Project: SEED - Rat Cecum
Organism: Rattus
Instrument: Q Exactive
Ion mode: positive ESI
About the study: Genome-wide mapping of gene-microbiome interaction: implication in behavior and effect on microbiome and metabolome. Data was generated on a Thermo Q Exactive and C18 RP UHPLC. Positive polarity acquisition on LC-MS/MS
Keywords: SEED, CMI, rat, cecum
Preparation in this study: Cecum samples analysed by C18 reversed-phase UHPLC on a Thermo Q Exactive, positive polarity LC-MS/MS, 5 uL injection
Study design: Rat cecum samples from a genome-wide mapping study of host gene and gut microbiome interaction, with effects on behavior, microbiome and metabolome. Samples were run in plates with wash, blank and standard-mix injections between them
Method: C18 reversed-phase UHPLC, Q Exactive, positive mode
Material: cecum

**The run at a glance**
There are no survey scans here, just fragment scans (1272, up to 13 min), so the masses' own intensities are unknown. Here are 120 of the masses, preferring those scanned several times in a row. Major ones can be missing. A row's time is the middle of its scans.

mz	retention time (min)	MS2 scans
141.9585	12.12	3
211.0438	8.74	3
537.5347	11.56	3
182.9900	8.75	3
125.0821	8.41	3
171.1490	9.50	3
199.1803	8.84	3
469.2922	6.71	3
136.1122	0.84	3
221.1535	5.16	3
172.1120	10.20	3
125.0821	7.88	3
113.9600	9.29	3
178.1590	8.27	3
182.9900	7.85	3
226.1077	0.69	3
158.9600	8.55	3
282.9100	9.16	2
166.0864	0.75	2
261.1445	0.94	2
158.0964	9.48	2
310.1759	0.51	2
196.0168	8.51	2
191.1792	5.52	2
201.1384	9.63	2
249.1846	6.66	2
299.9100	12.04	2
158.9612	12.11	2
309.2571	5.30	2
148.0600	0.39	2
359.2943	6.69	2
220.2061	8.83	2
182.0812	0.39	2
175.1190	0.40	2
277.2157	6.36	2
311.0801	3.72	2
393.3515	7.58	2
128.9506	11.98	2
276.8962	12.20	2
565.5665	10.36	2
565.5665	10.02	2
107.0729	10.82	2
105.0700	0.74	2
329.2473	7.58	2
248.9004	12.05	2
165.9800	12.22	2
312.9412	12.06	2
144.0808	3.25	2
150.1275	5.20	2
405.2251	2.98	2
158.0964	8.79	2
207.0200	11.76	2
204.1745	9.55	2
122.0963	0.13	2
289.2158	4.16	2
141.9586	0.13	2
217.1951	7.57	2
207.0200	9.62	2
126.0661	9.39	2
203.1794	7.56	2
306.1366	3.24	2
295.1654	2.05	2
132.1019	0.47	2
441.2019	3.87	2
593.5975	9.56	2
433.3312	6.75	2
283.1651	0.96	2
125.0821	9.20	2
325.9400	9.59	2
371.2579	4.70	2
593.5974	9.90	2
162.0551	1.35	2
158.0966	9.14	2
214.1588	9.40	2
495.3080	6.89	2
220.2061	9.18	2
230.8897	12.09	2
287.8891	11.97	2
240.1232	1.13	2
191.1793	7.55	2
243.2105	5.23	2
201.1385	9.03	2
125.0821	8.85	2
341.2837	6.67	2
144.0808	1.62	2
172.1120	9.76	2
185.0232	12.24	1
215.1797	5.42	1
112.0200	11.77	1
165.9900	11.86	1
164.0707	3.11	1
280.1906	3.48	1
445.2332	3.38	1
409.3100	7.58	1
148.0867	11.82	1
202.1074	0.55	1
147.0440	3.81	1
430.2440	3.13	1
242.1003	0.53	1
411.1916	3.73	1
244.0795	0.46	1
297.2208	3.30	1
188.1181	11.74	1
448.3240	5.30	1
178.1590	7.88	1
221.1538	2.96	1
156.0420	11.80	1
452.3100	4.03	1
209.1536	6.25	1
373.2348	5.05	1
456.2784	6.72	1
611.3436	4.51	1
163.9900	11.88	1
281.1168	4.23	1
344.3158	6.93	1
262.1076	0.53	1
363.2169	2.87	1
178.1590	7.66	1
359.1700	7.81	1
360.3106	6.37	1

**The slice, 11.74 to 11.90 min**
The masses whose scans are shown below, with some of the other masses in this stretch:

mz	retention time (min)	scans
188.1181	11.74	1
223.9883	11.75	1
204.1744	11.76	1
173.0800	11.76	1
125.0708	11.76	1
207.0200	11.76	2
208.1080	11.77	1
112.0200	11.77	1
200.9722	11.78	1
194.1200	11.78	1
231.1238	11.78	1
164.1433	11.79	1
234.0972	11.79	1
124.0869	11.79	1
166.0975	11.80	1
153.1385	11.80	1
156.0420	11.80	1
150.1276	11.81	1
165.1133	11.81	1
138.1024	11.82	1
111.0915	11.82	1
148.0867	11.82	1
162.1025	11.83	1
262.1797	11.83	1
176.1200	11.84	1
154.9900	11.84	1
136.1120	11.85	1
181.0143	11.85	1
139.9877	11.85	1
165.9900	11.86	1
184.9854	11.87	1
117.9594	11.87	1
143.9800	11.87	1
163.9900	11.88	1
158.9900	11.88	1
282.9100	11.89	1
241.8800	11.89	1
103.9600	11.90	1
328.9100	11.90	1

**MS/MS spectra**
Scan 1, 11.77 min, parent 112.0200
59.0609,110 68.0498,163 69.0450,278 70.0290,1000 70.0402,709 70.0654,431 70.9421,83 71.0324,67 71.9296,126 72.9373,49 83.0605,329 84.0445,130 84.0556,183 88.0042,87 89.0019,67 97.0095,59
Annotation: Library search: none. No formula scored well.

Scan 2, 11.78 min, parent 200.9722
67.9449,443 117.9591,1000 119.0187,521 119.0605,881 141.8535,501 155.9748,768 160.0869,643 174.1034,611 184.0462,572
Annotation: Reads as inorganic or metal-containing ion. This scan alone may not settle the call. (p = 0.78)

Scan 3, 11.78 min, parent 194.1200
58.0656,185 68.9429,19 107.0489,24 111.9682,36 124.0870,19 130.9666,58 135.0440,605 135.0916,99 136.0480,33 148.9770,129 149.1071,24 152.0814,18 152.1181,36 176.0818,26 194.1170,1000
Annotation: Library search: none. No formula scored well. Small ions: 58.0656 C3H8N+.

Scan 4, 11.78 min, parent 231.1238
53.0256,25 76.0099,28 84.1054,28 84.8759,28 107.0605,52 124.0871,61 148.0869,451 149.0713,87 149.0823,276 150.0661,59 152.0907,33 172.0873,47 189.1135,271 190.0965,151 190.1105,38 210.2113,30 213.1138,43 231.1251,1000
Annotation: Composition C12H15N4O+; not identified further. (p = 0.99).
Peak formulas, by exact mass:
  m/z 107.0605 C6H7N2+
  m/z 124.0871 C6H10N3+
  m/z 148.0869 C8H10N3+ loss of C4H5NO
  m/z 149.0713 C8H9N2O+ loss of C4H6N2
  m/z 149.0823 C7H9N4+ loss of C5H6O
  m/z 150.0661 C7H8N3O+ loss of C5H7N
  m/z 172.0873 C10H10N3+ loss of C2H5NO
  m/z 189.1135 C10H13N4+ loss of C2H2O
  m/z 190.0965 C10H12N3O+ loss of C2H3N
  m/z 213.1138 C12H13N4+ loss of H2O
  m/z 231.1251 C12H15N4O+ precursor

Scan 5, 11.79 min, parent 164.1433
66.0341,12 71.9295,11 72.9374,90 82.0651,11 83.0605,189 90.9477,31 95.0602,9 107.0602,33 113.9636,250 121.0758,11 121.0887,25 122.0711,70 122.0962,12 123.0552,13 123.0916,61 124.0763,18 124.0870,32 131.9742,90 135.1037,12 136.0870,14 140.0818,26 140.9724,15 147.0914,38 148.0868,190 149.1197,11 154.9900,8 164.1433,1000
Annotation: Reads as inorganic or metal-containing ion. This scan alone may not settle the call. (p = 0.78)

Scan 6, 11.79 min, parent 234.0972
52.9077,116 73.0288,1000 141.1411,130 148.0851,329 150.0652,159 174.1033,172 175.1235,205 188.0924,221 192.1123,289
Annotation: Tentative composition C9H16NO6+.

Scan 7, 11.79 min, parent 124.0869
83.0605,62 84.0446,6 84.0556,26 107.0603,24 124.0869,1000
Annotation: Composition C6H10N3+; not identified further. (p = 1.00).
Peak formulas, by exact mass:
  m/z 83.0605 C4H7N2+ loss of C2H3N
  m/z 84.0556 C3H6N3+ loss of C3H4
  m/z 107.0603 C6H7N2+ loss of NH3
  m/z 124.0869 C6H10N3+ precursor

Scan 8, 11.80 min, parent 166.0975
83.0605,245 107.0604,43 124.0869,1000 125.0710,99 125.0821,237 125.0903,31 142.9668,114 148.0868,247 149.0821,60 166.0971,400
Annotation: Composition C8H12N3O+; not identified further. (p = 0.99).
Peak formulas, by exact mass:
  m/z 83.0605 C4H7N2+ loss of C4H5NO
  m/z 107.0604 C6H7N2+ loss of C2H5NO
  m/z 124.0869 C6H10N3+ loss of C2H2O
  m/z 125.0710 C6H9N2O+ loss of C2H3N
  m/z 148.0868 C8H10N3+ loss of H2O
  m/z 166.0971 C8H12N3O+ precursor

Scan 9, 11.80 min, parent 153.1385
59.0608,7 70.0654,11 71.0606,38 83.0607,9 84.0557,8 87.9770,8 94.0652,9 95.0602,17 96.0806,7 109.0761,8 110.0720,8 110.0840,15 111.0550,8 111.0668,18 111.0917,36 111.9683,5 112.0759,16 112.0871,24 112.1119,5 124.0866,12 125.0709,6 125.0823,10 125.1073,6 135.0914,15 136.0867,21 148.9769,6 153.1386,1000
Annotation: Composition C9H17N2+; not identified further. (p = 0.98).
Peak formulas, by exact mass:
  m/z 59.0608 C2H7N2+ loss of C7H10
  m/z 70.0654 C4H8N+ loss of C5H9N
  m/z 71.0606 C3H7N2+ loss of C6H10
  m/z 83.0607 C4H7N2+ loss of C5H10
  m/z 94.0652 C6H8N+ loss of C3H9N
  m/z 95.0602 C5H7N2+ loss of C4H10
  m/z 96.0806 C6H10N+ loss of C3H7N
  m/z 109.0761 C6H9N2+ loss of C3H8
  m/z 111.0917 C6H11N2+ loss of C3H6
  m/z 112.1119 C7H14N+ loss of C2H3N
  m/z 125.1073 C7H13N2+ loss of C2H4
  m/z 153.1386 C9H17N2+ precursor

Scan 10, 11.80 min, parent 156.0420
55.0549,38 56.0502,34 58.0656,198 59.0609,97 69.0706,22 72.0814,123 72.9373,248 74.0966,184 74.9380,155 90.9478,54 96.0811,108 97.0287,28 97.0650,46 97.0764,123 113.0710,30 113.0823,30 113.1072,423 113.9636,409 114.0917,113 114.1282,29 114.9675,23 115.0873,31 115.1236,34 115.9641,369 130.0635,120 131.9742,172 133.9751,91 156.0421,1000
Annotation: Reads as inorganic or metal-containing ion. This scan alone may not settle the call. (p = 0.78)

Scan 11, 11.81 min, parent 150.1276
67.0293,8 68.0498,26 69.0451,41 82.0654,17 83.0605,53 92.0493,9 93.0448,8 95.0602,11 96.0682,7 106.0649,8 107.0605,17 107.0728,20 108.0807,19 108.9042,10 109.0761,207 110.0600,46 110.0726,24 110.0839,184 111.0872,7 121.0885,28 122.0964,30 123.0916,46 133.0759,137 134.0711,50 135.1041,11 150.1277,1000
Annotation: Composition C10H16N+; not identified further.

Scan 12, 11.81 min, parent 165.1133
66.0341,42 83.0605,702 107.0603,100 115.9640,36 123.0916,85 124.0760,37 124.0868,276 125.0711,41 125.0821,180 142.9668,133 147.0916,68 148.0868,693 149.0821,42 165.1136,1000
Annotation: Composition C8H13N4+; not identified further. (p = 1.00).
Peak formulas, by exact mass:
  m/z 66.0341 C4H4N+ loss of C4H9N3
  m/z 83.0605 C4H7N2+ loss of C4H6N2
  m/z 107.0603 C6H7N2+ loss of C2H6N2
  m/z 123.0916 C7H11N2+ loss of CH2N2
  m/z 124.0868 C6H10N3+ loss of C2H3N
  m/z 125.0821 C5H9N4+ loss of C3H4
  m/z 148.0868 C8H10N3+ loss of NH3
  m/z 149.0821 C7H9N4+ loss of CH4
  m/z 165.1136 C8H13N4+ precursor

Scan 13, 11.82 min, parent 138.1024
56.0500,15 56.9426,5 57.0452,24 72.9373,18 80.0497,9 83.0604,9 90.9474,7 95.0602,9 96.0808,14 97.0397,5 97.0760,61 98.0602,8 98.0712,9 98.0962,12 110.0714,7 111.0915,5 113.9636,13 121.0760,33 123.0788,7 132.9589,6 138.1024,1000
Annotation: Composition C7H12N3+; not identified further. (p = 1.00).
Peak formulas, by exact mass:
  m/z 56.0500 C3H6N+ loss of C4H6N2
  m/z 57.0452 C2H5N2+ loss of C5H7N
  m/z 80.0497 C5H6N+ loss of C2H6N2
  m/z 83.0604 C4H7N2+ loss of C3H5N
  m/z 95.0602 C5H7N2+ loss of C2H5N
  m/z 96.0808 C6H10N+ loss of CH2N2
  m/z 97.0760 C5H9N2+ loss of C2H3N
  m/z 98.0712 C4H8N3+ loss of C3H4
  m/z 98.0962 C6H12N+ loss of CN2
  m/z 110.0714 C5H8N3+ loss of C2H4
  m/z 111.0915 C6H11N2+ loss of HCN
  m/z 121.0760 C7H9N2+ loss of NH3
  m/z 138.1024 C7H12N3+ precursor

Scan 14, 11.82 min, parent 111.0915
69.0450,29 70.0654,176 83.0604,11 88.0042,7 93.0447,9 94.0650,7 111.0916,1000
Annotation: Composition C6H11N2+; not identified further. (p = 1.00).
Peak formulas, by exact mass:
  m/z 69.0450 C3H5N2+ loss of C3H6
  m/z 70.0654 C4H8N+ loss of C2H3N
  m/z 83.0604 C4H7N2+ loss of C2H4
  m/z 111.0916 C6H11N2+ precursor

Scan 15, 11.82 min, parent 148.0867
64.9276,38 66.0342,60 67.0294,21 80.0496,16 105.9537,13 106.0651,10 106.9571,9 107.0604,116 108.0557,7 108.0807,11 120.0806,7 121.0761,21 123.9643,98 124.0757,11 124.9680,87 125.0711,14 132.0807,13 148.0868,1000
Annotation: Composition C8H10N3+; not identified further.

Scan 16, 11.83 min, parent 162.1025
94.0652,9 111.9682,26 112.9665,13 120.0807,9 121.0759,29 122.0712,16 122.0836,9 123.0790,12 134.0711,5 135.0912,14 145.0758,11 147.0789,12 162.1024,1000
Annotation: Composition C9H12N3+; not identified further. (p = 0.96).
Peak formulas, by exact mass:
  m/z 94.0652 C6H8N+ loss of C3H4N2
  m/z 120.0807 C8H10N+ loss of CH2N2
  m/z 121.0759 C7H9N2+ loss of C2H3N
  m/z 122.0712 C6H8N3+ loss of C3H4
  m/z 122.0836 C7H10N2+•
  m/z 123.0790 C6H9N3+•
  m/z 134.0711 C7H8N3+ loss of C2H4
  m/z 135.0912 C8H11N2+ loss of HCN
  m/z 145.0758 C9H9N2+ loss of NH3
  m/z 147.0789 C8H9N3+•
  m/z 162.1024 C9H12N3+ precursor

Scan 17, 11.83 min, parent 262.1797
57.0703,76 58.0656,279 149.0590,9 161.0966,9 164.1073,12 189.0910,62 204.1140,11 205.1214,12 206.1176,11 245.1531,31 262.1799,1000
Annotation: Composition C16H24NO2+; not identified further. (p = 1.00).
Peak formulas, by exact mass:
  m/z 57.0703 C4H9+
  m/z 58.0656 C3H8N+
  m/z 164.1073 C10H14NO+ loss of C6H10O
  m/z 189.0910 C12H13O2+ loss of C4H11N
  m/z 205.1214 C13H17O2+ loss of C3H7N
  m/z 206.1176 C12H16NO2+ loss of C4H8
  m/z 245.1531 C16H21O2+ loss of NH3
  m/z 262.1799 C16H24NO2+ precursor

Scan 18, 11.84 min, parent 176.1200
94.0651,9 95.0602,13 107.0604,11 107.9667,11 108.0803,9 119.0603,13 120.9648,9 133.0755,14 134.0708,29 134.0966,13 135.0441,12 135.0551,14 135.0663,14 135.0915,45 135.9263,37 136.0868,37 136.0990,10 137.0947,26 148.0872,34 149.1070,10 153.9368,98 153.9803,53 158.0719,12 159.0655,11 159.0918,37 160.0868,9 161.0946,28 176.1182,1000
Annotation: Tentative composition C10H14N3+. (p = 0.86).
Peak formulas, by exact mass:
  m/z 94.0651 C6H8N+ loss of C4H6N2
  m/z 95.0602 C5H7N2+ loss of C5H7N
  m/z 107.0604 C6H7N2+ loss of C4H7N
  m/z 108.0803 C7H10N+ loss of C3H4N2
  m/z 119.0603 C7H7N2+ loss of C3H7N
  m/z 133.0755 C8H9N2+ loss of C2H5N
  m/z 134.0708 C7H8N3+ loss of C3H6
  m/z 134.0966 C9H12N+ loss of CH2N2
  m/z 135.0915 C8H11N2+ loss of C2H3N
  m/z 136.0868 C7H10N3+ loss of C3H4
  m/z 136.0990 C8H12N2+•
  m/z 137.0947 C7H11N3+•
  m/z 148.0872 C8H10N3+ loss of C2H4
  m/z 149.1070 C9H13N2+ loss of HCN
  m/z 159.0918 C10H11N2+ loss of NH3
  m/z 160.0868 C9H10N3+ loss of CH4
  m/z 161.0946 C9H11N3+•
  m/z 176.1182 C10H14N3+ precursor

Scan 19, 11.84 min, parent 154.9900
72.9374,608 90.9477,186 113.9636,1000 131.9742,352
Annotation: Reads as inorganic or metal-containing ion. (p = 0.80)

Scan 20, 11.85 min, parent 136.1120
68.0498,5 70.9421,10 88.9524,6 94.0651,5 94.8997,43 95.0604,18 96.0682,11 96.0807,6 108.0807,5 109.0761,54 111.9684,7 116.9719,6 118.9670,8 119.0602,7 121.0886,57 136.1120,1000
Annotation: Tentative composition C9H14N+.

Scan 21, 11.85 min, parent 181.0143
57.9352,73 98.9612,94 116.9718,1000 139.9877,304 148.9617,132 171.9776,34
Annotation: Reads as inorganic or metal-containing ion. (p = 0.80)

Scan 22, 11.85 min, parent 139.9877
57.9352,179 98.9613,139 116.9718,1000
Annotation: Reads as inorganic or metal-containing ion. (p = 0.80)

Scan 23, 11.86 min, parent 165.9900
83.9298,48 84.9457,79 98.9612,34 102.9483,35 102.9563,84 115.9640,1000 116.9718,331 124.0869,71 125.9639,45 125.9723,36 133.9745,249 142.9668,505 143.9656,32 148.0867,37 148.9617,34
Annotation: Reads as inorganic or metal-containing ion. (p = 0.80)

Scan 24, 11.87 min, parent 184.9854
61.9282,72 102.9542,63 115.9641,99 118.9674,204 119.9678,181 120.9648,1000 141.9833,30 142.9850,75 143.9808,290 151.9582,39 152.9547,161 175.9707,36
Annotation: Reads as inorganic or metal-containing ion. (p = 0.80)

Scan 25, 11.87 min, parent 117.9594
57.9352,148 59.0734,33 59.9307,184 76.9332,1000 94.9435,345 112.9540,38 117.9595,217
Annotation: Reads as inorganic or metal-containing ion. (p = 0.80)

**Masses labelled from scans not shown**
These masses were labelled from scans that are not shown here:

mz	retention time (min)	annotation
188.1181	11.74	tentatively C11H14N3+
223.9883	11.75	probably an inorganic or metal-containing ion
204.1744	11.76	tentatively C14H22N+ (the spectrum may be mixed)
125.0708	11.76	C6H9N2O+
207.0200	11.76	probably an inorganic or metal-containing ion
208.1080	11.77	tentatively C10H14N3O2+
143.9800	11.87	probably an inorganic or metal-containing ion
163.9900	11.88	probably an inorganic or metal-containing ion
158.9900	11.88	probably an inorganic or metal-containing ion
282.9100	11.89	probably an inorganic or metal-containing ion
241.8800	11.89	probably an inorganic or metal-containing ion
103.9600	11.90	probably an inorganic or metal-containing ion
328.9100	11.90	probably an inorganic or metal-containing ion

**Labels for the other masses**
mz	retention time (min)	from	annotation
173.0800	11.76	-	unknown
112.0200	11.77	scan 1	unknown
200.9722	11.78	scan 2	probably an inorganic or metal-containing ion
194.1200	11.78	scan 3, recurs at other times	unknown (perhaps background, or a peak's tail)
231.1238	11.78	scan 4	C12H15N4O+
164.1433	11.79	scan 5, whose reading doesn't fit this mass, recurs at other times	unknown (perhaps background, or a peak's tail)
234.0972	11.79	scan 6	tentatively C9H16NO6+
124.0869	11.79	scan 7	C6H10N3+
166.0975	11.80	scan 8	C8H12N3O+
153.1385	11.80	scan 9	C9H17N2+
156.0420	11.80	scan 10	probably an inorganic or metal-containing ion
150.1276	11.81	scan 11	probably C10H16N+
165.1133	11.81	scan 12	C8H13N4+
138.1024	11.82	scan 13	C7H12N3+
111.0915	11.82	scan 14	C6H11N2+
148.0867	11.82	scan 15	probably C8H10N3+
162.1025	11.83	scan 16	C9H12N3+
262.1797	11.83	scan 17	C16H24NO2+
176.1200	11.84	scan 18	tentatively C10H14N3+
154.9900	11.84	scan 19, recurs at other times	probably an inorganic or metal-containing ion (perhaps background, or a peak's tail)
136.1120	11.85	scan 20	tentatively C9H14N+
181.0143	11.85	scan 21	probably an inorganic or metal-containing ion
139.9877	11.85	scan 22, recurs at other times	probably an inorganic or metal-containing ion (perhaps background, or a peak's tail)
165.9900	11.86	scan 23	probably an inorganic or metal-containing ion
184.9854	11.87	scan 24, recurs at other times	probably an inorganic or metal-containing ion (perhaps background, or a peak's tail)
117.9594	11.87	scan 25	probably an inorganic or metal-containing ion